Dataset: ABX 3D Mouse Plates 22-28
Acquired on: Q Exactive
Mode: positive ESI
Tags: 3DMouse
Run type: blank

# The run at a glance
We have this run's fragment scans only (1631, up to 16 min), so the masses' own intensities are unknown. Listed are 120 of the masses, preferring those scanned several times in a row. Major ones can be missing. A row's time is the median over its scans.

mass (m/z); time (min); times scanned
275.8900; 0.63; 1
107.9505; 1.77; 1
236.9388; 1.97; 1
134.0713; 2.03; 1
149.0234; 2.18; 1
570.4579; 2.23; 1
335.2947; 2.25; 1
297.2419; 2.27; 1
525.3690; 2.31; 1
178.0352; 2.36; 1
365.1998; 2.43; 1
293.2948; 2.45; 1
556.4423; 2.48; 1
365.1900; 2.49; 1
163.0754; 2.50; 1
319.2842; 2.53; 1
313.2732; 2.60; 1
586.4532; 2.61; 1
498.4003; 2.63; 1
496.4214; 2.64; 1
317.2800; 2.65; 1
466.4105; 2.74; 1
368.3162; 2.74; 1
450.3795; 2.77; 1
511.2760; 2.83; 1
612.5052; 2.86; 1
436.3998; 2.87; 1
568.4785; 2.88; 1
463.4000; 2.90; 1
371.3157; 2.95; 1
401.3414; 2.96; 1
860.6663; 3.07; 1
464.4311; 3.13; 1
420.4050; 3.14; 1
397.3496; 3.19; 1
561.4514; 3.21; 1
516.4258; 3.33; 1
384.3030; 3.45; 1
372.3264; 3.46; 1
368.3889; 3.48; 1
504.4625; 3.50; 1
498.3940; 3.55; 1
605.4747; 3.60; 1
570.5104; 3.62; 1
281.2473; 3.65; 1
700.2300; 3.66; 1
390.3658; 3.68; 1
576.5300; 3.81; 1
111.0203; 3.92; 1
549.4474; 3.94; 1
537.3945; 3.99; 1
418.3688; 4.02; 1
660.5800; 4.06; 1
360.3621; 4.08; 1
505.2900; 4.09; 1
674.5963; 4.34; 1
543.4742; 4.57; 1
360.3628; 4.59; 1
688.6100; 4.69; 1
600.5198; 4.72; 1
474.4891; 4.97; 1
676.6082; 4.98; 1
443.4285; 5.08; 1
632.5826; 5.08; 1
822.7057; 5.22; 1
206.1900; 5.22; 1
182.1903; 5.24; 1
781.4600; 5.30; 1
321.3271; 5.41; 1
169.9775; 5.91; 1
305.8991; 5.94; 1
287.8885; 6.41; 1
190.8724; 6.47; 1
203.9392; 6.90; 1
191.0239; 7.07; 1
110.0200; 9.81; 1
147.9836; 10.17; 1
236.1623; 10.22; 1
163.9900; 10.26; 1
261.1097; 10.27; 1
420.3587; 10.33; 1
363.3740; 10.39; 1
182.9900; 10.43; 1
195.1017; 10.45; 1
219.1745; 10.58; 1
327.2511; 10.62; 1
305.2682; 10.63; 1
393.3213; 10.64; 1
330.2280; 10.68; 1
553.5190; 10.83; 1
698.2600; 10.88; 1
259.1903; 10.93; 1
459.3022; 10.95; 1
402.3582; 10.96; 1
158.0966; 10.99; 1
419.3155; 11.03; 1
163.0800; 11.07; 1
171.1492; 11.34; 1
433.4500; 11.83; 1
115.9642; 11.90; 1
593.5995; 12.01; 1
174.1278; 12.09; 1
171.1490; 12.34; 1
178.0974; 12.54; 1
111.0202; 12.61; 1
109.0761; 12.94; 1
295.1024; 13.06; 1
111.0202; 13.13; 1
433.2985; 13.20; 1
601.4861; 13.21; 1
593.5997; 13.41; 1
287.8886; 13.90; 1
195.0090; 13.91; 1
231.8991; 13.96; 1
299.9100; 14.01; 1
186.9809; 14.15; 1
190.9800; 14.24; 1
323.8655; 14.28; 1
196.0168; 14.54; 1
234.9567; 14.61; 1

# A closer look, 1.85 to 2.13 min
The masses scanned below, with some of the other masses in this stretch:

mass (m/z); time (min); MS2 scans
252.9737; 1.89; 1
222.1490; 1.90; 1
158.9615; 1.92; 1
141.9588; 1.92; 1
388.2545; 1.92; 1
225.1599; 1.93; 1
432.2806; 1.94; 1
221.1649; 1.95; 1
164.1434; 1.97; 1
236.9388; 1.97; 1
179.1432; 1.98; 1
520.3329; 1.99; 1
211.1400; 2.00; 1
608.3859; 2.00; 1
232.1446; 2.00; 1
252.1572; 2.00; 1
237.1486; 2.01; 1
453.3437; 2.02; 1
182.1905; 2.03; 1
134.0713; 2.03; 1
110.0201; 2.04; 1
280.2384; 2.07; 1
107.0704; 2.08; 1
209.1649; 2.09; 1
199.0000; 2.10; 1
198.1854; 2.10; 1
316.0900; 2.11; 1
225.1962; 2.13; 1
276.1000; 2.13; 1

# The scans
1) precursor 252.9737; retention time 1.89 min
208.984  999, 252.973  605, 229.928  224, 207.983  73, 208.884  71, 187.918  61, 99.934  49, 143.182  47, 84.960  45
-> Likely inorganic or metal-containing ion.

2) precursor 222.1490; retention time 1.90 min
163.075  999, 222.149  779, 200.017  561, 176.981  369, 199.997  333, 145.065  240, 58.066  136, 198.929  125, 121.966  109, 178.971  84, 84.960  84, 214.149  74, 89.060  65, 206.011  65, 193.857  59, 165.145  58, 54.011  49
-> Mass differences fit C3H9N to 163.075. Low-mass fragments fit 89.060 C4H9O2+, 58.066 C3H8N+. No formula scored well. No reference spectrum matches.

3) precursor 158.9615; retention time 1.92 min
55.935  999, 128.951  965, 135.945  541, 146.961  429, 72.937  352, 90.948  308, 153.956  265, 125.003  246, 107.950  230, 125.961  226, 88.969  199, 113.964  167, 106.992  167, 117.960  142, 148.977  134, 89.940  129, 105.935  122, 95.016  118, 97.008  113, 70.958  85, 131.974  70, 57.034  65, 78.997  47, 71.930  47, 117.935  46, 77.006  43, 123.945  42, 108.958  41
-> Likely salt cluster ion.

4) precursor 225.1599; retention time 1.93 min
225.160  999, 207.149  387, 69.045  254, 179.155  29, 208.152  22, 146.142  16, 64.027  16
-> Likely formula C12H20N2O2 ([M+H]+, ion C12H21N2O2+).
Peaks: 225.160 = precursor; 207.149 = C12H19N2O+ loss of H2O; 179.155 = C11H19N2+ loss of CH2O2; 69.045 = C3H5N2+ loss of C9H16O2

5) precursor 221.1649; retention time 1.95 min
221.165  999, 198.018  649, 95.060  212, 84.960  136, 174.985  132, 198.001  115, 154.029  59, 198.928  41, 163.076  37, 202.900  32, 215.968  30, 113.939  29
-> Tentative composition C13H21N2O+.

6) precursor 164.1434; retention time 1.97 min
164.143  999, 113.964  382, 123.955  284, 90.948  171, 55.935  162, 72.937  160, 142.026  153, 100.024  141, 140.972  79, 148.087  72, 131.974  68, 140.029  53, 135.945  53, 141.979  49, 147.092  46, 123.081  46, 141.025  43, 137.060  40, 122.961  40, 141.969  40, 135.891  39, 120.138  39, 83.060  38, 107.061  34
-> Tentative composition C11H18N+. Some main peaks are unassigned, so the spectrum may be mixed.

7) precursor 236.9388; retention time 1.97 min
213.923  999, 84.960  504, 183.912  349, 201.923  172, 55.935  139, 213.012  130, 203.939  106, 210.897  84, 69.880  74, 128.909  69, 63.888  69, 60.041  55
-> Likely inorganic or metal-containing ion.

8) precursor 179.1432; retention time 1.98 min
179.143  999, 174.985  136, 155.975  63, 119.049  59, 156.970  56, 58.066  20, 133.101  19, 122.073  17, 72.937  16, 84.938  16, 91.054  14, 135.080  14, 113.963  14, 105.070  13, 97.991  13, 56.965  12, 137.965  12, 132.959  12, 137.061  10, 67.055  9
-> Tentative composition C12H19O+. The call may need more than this one scan.

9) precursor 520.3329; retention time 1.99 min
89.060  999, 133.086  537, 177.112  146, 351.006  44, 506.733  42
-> Tentatively undecaethylene glycol, OCCOCCOCCOCCOCCOCCOCCOCCOCCOCCOCCO (C22H46O12, [M+NH4]+).
Peaks: 177.112 = C8H17O4+; 133.086 = C6H13O3+; 89.060 = C4H9O2+
Ranked candidates for C22H46O12 [M+NH4]+: undecaethylene glycol, OCCOCCOCCOCCOCCOCCOCCOCCOCCOCCOCCO 0.67; other 0.33

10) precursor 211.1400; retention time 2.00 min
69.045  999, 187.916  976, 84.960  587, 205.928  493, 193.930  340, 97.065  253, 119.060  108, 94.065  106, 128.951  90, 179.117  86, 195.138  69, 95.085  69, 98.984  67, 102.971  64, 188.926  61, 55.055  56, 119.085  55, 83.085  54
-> Low-mass fragments fit 83.085 C6H11+. No formula scored well. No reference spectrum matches.

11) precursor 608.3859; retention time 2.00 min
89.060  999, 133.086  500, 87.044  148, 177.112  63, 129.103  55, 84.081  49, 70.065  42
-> HO-PEG13-OH, OCCOCCOCCOCCOCCOCCOCCOCCOCCOCCOCCOCCOCCO; C26H54O14, [M+NH4]+. No standard was run.
Peaks: 177.112 = C8H17O4+ from *CCOCCOCCOCCO; 133.086 = C6H13O3+ from *CCOCCOCCO; 89.060 = C4H9O2+ from *CCOCCO; 87.044 = C4H7O2+
Ranked candidates for C26H54O14 [M+NH4]+: HO-PEG13-OH, OCCOCCOCCOCCOCCOCCOCCOCCOCCOCCOCCOCCOCCO 0.96; other 0.04

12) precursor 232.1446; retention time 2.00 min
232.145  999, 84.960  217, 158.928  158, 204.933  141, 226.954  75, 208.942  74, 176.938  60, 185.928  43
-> Tentative composition C13H18N3O+.

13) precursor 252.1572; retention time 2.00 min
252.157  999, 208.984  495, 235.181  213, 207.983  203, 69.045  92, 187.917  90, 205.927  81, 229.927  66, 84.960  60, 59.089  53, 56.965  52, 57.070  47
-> Low-mass fragments fit 57.070 C4H9+. No formula scored well. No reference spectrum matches.

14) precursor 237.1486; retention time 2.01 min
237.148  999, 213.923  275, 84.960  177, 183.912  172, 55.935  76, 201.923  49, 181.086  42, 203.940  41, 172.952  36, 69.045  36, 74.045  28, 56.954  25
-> Likely inorganic or metal-containing ion.

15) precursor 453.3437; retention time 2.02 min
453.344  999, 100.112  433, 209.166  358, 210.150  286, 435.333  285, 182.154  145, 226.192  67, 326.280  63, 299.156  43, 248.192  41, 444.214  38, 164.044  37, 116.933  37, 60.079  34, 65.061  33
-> Ion formula C24H45N4O4+; adduct and structure open. Likely class: Lactams.
Peaks: 453.344 = precursor; 435.333 = C24H43N4O3+ loss of H2O; 326.280 = C18H36N3O2+ loss of C6H9NO2; 226.192 = C12H24N3O+; 210.150 = C12H20NO2+; 209.166 = C12H21N2O+; 182.154 = C11H20NO+; 100.112 = C6H14N+

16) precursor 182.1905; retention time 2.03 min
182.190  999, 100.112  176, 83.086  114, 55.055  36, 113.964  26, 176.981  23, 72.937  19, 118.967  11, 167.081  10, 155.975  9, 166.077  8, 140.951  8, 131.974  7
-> Ion formula C12H24N+; adduct and structure open. Likely class: Organonitrogen compounds.
Peaks: 182.190 = precursor; 100.112 = C6H14N+ loss of C6H10; 83.086 = C6H11+ loss of C6H13N; 55.055 = C4H7+ loss of C8H17N

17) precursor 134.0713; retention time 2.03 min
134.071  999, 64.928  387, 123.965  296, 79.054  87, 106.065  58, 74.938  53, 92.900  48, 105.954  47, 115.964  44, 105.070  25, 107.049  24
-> Ion formula C7H8N3+; adduct and structure open.

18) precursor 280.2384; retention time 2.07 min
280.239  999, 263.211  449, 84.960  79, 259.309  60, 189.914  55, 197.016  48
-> Mass differences fit NH3 to 263.211. Candidate ion formulas, none certain: C16H30N3O+, score 0.85. Top candidate: [M+H]+ of C16H29N3O. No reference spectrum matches.

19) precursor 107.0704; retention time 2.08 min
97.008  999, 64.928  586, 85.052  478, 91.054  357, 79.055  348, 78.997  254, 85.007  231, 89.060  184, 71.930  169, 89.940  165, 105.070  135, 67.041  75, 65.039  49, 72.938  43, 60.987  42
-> Tentative composition C4H11O3+. The call may need more than this one scan. Some main peaks are unassigned, so the spectrum may be mixed.

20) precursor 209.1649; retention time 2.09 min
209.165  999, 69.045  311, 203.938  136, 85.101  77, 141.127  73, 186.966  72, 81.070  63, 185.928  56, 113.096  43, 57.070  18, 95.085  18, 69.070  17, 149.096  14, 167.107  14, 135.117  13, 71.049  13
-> Likely formula C12H20N2O ([M+H]+, ion C12H21N2O+).
Peaks: 209.165 = precursor; 149.096 = C10H13O+ loss of C2H8N2; 141.127 = C9H17O+ loss of C3H4N2; 135.117 = C10H15+ loss of C2H6N2O; 113.096 = C7H13O+ loss of C5H8N2; 95.085 = C7H11+ loss of C5H10N2O; 85.101 = C6H13+ loss of C6H8N2O; 81.070 = C6H9+ loss of C6H12N2O; 69.070 = C5H9+ loss of C7H12N2O; 69.045 = C3H5N2+ loss of C9H16O; 57.070 = C4H9+ loss of C8H12N2O
Ranked candidates for C12H20N2O [M+H]+: 1-imidazol-1-ylnonan-3-one, CCCCCCC(=O)CCn1ccnc1 0.12; 1-imidazol-1-ylnonan-1-one, CCCCCCCCC(=O)n1ccnc1 0.12; other 0.76

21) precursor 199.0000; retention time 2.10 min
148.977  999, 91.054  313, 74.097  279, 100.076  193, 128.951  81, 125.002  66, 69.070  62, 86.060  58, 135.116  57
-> Likely inorganic or metal-containing ion.

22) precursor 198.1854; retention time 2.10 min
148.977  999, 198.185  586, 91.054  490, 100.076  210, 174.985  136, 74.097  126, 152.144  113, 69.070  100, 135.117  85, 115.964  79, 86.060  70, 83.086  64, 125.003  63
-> Tentative composition C12H24NO+.

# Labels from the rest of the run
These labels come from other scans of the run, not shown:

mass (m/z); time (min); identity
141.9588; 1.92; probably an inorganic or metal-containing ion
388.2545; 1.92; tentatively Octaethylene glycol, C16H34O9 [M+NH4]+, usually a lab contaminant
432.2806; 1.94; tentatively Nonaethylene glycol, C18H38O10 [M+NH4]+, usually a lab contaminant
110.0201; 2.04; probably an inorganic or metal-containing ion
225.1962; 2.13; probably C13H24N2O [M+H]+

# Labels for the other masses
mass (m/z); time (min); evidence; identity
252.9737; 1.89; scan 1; probably an inorganic or metal-containing ion
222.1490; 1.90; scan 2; unknown
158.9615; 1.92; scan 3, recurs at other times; probably a salt cluster ion (perhaps background, or a peak's tail)
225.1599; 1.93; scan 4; probably C12H20N2O2 [M+H]+
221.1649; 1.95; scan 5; tentatively C13H21N2O+
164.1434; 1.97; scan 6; tentatively C11H18N+ (the spectrum may be mixed)
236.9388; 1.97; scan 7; probably an inorganic or metal-containing ion
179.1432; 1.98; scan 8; tentatively C12H19O+
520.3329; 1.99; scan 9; tentatively undecaethylene glycol, C22H46O12 [M+NH4]+, usually a lab contaminant
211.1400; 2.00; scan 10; unknown
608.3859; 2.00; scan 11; HO-PEG13-OH, C26H54O14 [M+NH4]+, usually a lab contaminant
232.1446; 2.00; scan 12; tentatively C13H18N3O+
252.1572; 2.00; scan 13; unknown
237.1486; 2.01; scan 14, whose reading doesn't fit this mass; unknown
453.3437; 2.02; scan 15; C24H45N4O4+
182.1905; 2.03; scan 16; C12H24N+
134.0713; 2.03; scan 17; probably C7H8N3+
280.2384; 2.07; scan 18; unknown
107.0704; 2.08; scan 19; tentatively C4H11O3+ (the spectrum may be mixed)
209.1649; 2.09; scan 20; probably C12H20N2O [M+H]+
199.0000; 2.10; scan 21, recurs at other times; probably an inorganic or metal-containing ion (perhaps background, or a peak's tail)
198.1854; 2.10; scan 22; tentatively C12H24NO+
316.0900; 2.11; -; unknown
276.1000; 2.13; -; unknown